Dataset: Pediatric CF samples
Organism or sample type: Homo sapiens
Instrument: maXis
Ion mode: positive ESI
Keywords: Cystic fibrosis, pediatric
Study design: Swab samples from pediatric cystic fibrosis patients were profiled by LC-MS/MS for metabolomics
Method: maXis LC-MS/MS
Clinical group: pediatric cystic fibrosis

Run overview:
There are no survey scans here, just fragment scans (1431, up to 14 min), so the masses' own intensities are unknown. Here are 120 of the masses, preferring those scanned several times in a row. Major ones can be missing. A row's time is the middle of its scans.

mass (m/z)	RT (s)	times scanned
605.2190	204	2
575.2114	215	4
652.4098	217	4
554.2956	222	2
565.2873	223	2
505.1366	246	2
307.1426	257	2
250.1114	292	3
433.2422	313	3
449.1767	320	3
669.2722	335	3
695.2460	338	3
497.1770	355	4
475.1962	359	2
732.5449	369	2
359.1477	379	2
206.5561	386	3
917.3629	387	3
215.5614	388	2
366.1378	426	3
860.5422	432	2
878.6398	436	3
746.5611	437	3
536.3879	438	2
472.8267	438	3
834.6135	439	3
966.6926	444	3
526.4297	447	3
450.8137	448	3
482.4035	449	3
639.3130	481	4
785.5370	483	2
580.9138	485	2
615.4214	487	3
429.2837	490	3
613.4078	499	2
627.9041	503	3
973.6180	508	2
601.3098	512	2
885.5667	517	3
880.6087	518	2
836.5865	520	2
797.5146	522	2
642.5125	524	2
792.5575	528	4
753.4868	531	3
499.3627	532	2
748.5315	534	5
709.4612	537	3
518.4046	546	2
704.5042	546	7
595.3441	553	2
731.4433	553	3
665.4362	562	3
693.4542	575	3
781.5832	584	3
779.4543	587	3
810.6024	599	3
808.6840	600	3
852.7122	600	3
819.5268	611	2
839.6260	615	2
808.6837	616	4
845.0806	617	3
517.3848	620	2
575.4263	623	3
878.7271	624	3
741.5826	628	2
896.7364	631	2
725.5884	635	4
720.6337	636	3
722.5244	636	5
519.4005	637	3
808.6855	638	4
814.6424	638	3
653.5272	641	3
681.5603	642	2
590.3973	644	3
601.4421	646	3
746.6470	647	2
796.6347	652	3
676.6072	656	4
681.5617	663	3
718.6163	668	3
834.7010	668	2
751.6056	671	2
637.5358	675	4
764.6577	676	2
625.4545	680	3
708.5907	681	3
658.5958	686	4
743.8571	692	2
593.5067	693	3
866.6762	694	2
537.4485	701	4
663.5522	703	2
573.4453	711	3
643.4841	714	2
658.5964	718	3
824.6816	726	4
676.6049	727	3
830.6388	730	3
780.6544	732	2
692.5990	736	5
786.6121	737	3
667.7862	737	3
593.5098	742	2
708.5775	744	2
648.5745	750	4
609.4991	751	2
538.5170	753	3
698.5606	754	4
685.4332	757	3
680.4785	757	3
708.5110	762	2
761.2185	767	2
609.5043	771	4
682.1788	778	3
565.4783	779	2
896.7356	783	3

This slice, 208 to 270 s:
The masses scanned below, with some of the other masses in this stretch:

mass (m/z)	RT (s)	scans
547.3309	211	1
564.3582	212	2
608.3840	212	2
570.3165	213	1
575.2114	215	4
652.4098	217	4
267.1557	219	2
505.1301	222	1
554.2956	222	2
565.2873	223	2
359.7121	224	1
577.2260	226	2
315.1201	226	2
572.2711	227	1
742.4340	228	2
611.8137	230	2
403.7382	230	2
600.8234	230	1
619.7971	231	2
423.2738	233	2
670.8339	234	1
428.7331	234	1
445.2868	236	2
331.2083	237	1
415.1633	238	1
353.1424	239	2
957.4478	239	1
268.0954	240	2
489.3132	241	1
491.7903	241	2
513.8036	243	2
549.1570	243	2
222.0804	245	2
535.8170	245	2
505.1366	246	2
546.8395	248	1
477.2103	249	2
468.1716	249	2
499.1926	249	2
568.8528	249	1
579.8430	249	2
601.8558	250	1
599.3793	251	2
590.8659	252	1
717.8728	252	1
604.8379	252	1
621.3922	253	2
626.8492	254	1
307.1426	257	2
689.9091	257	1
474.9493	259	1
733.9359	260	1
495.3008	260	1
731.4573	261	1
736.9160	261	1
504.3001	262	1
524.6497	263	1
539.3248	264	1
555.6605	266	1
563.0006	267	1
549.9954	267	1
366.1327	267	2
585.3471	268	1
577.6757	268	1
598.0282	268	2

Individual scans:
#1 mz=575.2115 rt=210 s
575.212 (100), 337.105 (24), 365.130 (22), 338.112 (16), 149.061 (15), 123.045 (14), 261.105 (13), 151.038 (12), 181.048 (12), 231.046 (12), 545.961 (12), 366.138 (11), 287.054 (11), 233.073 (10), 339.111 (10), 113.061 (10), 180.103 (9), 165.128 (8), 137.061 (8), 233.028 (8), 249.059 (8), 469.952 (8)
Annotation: Ion formula probably C27H36NaO12+. This scan alone may not settle the call.

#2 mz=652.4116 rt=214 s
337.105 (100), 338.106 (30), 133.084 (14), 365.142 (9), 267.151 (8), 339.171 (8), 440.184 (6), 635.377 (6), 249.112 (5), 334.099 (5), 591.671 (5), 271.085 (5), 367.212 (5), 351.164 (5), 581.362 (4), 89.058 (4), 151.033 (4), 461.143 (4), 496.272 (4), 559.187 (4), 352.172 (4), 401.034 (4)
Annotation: Ion formula probably C28H62NO15+. This scan alone may not settle the call.

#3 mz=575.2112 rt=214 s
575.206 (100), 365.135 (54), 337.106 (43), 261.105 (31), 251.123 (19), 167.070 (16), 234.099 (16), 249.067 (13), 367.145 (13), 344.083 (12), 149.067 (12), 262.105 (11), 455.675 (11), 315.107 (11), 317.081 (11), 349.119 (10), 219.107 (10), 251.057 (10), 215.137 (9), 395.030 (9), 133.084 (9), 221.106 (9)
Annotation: Ion formula probably C27H36NaO12+. This scan alone may not settle the call.

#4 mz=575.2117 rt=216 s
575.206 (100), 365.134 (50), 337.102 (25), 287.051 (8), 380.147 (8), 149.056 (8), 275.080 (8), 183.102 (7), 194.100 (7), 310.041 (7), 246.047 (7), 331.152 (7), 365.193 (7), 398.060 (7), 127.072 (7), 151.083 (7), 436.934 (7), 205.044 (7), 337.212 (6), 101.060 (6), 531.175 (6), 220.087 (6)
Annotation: Ion formula probably C27H36NaO12+. This scan alone may not settle the call.
Assigned peaks: 101.060 C5H9O2+ | 127.072 C5H12NaO2+ | 149.056 C7H10NaO2+ | 183.102 C10H15O3+ | 220.087 C16H12O+• | 287.051 C13H12NaO6+ | 337.102 C18H18NaO5+ | 337.212 C21H30NaO2+ | 365.134 C20H22NaO5+ | 380.147 C19H24O8+• | 575.206 C27H36NaO12+ precursor

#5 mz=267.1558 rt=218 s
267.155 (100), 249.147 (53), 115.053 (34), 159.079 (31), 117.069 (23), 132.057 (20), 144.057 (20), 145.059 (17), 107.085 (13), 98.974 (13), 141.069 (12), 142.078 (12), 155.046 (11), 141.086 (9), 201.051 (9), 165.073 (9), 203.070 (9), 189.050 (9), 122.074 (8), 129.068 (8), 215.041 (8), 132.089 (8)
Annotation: Ion formula probably C13H24NaO4+. This scan alone may not settle the call.

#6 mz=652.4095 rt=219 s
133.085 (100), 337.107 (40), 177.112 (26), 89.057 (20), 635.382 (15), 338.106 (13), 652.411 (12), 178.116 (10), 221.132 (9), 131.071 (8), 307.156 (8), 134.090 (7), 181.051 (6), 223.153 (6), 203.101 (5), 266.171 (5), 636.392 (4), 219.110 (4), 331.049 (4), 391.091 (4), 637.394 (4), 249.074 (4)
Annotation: [M+NH4]+ of C28H58O15; best candidate, uncertain: HO-PEG14-OH, OCCOCCOCCOCCOCCOCCOCCOCCOCCOCCOCCOCCOCCOCCO.
Assigned peaks: 131.071 C6H11O3+ | 133.085 C6H13O3+ | 177.112 C8H17O4+ | 221.132 C17H17+ | 223.153 C10H23O5+ | 331.049 C9H15O13+ | 338.106 C12H20NO10+ | 635.382 C28H59O15+ loss of NH3 | 652.411 C28H62NO15+ precursor
Candidates for C28H58O15 [M+NH4]+, with the chance of each: HO-PEG14-OH, OCCOCCOCCOCCOCCOCCOCCOCCOCCOCCOCCOCCOCCOCCO, p=0.56 | none of these, p=0.44

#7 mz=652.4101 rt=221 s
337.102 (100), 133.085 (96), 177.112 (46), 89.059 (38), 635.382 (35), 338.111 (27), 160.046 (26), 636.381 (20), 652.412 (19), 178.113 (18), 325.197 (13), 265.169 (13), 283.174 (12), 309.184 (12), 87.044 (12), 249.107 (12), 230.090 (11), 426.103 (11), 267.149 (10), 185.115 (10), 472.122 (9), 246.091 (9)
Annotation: Composition C28H62NO15+; not identified further.
Assigned peaks: 87.044 C4H7O2+ | 89.059 C4H9O2+ | 133.085 C6H13O3+ | 177.112 C8H17O4+ | 246.091 C17H12NO+ | 283.174 C12H27O7+ | 309.184 C21H25O2+ | 635.382 C28H59O15+ loss of NH3 | 636.381 C27H58NO15+ loss of CH4 | 652.412 C28H62NO15+ precursor

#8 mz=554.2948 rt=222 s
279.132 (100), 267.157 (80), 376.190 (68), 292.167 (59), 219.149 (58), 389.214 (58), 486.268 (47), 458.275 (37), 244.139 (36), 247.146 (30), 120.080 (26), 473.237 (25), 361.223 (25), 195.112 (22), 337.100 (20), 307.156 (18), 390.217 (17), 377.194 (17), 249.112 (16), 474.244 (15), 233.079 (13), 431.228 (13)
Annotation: Ion C23H41N9O5P+; neutral C23H40N9O5P, RDBE 9; structure open.
Assigned peaks: 120.080 C8H10N+ | 247.146 C12H24O3P+ | 389.214 C14H30N8O3P+ | 473.237 C18H34N8O5P+ loss of C5H7N | 486.268 C19H37N9O4P+ loss of C4H4O

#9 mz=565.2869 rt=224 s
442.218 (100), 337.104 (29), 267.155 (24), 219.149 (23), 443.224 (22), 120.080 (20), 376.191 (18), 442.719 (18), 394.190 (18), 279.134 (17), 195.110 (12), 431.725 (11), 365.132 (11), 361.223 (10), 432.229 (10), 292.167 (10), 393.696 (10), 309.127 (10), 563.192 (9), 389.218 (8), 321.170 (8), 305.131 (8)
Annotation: Fragments with one fitting formula: 120.080 C8H10N+.

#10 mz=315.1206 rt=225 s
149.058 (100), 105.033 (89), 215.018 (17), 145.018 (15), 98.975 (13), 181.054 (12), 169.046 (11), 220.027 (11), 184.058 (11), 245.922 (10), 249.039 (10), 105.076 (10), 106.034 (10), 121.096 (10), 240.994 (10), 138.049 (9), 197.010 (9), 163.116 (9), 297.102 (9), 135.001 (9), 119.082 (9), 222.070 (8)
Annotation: Ion formula probably C18H19O5+. Much of the strong signal is not assigned to this ion.

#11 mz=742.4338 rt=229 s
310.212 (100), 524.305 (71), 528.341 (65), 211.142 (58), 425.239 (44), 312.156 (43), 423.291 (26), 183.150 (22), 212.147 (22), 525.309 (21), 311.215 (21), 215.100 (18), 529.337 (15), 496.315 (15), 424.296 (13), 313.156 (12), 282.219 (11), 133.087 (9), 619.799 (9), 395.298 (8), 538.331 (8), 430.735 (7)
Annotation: C34H60N7O11+; most likely C34H59N7O11 as [M+H]+. No structure assigned.
Assigned peaks: 183.150 C10H19N2O+ | 211.142 C9H17N5O+• | 215.100 C7H13N5O3+• | 310.212 C16H28N3O3+ | 313.156 C21H19N3+• | 423.291 C17H39N6O6+ | 528.341 C30H46N3O5+

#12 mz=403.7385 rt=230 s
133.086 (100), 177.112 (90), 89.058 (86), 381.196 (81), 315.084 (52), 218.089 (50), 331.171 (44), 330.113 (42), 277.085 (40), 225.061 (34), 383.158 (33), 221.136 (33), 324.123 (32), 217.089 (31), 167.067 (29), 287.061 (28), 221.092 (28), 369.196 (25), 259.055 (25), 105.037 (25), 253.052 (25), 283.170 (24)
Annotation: Fragments with one fitting formula: 133.086 C6H13O3+.

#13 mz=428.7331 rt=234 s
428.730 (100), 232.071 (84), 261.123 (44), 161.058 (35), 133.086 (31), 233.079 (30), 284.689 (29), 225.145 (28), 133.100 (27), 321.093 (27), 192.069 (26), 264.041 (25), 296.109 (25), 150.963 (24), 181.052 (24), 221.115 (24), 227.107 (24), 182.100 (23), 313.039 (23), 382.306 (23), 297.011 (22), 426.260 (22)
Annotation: Fragments with one fitting formula: 133.100 C10H13+, 133.086 C6H13O3+.

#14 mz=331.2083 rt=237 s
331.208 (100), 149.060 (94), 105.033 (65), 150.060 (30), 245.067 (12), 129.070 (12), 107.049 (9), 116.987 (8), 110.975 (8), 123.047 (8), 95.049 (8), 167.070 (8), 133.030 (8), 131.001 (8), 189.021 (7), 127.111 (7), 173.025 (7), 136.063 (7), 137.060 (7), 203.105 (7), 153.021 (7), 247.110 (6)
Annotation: Fragments with one fitting formula: 129.070 C10H9+, 127.111 C8H15O+, 107.049 C7H7O+, 95.049 C6H7O+.

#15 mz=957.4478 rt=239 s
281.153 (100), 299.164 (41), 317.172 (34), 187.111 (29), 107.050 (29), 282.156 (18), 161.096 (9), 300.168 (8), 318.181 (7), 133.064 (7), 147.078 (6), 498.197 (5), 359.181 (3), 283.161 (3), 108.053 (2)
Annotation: Composition C50H69O18+; not identified further.
Assigned peaks: 107.050 C7H7O+ | 133.064 C9H9O+ | 161.096 C11H13O+ | 187.111 C13H15O+ | 281.153 C19H21O2+ | 299.164 C19H23O3+

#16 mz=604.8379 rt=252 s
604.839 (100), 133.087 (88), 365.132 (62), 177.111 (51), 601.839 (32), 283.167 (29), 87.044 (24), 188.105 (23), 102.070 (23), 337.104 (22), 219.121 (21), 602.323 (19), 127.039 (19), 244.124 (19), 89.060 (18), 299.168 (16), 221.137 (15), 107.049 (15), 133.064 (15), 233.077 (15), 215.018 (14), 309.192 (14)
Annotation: Fragments with one fitting formula: 127.039 C6H7O3+, 107.049 C7H7O+, 89.060 C4H9O2+, 87.044 C4H7O2+.

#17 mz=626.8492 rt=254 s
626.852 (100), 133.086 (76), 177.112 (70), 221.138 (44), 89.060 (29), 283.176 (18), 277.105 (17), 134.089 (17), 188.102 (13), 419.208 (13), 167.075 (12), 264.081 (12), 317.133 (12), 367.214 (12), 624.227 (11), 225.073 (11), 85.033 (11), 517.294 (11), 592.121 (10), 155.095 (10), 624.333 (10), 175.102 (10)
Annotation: Fragments with one fitting formula: 133.086 C6H13O3+, 89.060 C4H9O2+.

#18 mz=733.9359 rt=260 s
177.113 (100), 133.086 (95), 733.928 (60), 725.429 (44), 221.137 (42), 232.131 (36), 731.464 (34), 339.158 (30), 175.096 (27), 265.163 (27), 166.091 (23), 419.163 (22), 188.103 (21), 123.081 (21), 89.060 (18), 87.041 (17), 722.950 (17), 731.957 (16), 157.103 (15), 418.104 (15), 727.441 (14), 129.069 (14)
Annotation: Fragments with one fitting formula: 133.086 C6H13O3+, 129.069 C10H9+.

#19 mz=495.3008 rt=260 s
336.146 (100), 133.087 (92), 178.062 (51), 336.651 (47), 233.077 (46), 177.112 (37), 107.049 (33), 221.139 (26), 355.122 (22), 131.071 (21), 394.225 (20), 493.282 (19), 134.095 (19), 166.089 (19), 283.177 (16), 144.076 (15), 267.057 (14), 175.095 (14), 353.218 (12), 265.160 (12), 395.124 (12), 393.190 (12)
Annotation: Fragments with one fitting formula: 144.076 C5H10N3O2+, 107.049 C7H7O+.

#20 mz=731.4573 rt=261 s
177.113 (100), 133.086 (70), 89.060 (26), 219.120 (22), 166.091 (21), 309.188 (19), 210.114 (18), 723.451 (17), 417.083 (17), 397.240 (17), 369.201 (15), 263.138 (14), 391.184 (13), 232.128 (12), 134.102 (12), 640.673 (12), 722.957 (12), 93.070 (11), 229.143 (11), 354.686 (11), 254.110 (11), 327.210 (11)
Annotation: Fragments with one fitting formula: 133.086 C6H13O3+, 93.070 C7H9+.

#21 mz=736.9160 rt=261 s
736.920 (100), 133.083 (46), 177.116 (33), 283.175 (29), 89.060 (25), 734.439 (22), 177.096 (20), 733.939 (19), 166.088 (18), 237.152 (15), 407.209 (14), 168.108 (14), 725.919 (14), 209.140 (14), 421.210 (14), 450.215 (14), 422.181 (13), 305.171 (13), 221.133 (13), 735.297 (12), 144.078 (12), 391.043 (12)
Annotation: Fragments with one fitting formula: 89.060 C4H9O2+.

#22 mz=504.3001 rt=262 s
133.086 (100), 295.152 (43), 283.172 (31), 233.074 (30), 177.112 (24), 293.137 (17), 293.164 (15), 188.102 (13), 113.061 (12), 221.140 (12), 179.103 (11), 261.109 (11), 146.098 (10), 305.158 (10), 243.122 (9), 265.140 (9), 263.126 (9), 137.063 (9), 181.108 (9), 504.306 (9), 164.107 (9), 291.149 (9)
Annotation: Fragments with one fitting formula: 164.107 C10H14NO+, 133.086 C6H13O3+.

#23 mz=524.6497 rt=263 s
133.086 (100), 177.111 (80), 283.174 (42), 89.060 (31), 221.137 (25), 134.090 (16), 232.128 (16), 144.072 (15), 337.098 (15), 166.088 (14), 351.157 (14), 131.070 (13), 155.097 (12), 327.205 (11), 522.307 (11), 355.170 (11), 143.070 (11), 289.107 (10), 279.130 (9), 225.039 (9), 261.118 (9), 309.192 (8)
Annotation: Fragments with one fitting formula: 143.070 C7H11O3+, 89.060 C4H9O2+.

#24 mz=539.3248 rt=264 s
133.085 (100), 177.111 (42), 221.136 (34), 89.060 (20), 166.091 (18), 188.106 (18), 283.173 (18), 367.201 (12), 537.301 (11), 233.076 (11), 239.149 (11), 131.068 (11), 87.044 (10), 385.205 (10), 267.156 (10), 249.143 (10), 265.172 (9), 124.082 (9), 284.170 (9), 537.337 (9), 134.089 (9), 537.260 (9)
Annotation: Fragments with one fitting formula: 89.060 C4H9O2+, 87.044 C4H7O2+.

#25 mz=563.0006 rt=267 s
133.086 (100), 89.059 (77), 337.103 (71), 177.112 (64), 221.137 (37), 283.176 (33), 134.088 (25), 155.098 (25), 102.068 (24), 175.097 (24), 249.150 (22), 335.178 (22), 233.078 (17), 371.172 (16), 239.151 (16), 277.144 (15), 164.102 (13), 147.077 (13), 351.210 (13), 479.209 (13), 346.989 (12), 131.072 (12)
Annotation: Fragments with one fitting formula: 133.086 C6H13O3+, 89.059 C4H9O2+.

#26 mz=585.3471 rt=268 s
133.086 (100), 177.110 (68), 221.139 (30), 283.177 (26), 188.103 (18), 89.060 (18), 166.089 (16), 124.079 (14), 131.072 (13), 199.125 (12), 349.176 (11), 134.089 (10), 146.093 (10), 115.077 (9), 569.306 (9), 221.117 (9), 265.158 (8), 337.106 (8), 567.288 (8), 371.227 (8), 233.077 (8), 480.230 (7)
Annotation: Fragments with one fitting formula: 133.086 C6H13O3+, 89.060 C4H9O2+.

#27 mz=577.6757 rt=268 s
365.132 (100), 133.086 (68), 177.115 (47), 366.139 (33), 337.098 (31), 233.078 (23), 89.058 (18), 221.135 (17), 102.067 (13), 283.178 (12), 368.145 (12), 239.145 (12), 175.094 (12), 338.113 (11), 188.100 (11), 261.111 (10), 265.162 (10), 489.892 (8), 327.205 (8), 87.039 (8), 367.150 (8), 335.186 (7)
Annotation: Fragments with one fitting formula: 133.086 C6H13O3+.

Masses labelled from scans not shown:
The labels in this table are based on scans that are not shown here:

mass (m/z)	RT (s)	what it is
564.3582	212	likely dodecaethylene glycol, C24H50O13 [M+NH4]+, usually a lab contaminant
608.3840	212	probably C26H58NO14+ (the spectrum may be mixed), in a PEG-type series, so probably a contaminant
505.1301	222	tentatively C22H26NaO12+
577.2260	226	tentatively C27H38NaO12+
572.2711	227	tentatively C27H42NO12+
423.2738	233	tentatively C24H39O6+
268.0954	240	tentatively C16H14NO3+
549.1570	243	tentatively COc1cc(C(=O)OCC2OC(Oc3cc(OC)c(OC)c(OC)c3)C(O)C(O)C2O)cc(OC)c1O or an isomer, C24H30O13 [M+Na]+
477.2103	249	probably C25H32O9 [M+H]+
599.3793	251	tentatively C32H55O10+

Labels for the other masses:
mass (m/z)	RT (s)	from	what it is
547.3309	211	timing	probably [M+H]+ of the molecule that gives 564.3582 (likely dodecaethylene glycol), usually a lab contaminant
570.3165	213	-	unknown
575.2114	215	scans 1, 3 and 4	tentatively C27H36NaO12+
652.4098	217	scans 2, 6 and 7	tentatively HO-PEG14-OH, C28H58O15 [M+NH4]+, usually a lab contaminant
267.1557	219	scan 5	tentatively C13H24NaO4+
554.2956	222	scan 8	C23H41N9O5P+
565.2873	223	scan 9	unknown
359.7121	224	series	likely an ethoxylated polymer, in a series with steps of C2H4O
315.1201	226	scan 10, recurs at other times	tentatively C18H19O5+ (the spectrum may be mixed) (perhaps background, or a peak's tail)
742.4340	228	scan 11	probably C34H59N7O11 [M+H]+
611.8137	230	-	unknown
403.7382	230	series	likely an ethoxylated polymer, in a series with steps of C2H4O
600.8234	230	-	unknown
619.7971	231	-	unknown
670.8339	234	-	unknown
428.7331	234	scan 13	unknown
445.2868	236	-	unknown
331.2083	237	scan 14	unknown
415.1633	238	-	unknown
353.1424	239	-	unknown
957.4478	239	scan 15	C50H69O18+
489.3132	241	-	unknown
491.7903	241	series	likely an ethoxylated polymer, in a series with steps of C2H4O
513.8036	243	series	likely an ethoxylated polymer, in a series with steps of C2H4O
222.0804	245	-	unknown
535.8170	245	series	likely an ethoxylated polymer, in a series with steps of C2H4O
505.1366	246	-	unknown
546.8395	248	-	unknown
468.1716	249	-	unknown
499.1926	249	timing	probably [M+Na]+ of the molecule that gives 477.2103 (C25H32O9)
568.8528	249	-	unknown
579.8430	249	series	likely an ethoxylated polymer, in a series with steps of C2H4O
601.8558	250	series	likely an ethoxylated polymer, in a series with steps of C2H4O
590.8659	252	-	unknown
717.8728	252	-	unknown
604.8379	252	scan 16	unknown
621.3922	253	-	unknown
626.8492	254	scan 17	unknown
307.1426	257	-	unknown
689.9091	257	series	likely an ethoxylated polymer, in a series with steps of C2H4O
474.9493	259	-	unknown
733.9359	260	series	likely an ethoxylated polymer, in a series with steps of C2H4O
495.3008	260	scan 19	unknown
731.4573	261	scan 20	unknown
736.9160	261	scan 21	unknown
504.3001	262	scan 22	unknown
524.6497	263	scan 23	unknown
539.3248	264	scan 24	unknown
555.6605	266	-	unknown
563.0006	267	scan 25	unknown
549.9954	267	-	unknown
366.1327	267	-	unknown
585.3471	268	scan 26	unknown
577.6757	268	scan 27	unknown
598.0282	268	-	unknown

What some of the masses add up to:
- At 212 s, 2 masses probably come from one molecule, likely dodecaethylene glycol (C24H50O13), usually a lab contaminant: 564.3582 [M+NH4]+ and 547.3309 [M+H]+.
- At 249 s, 2 masses probably come from one molecule, C25H32O9: 477.2103 [M+H]+ and 499.1926 [M+Na]+.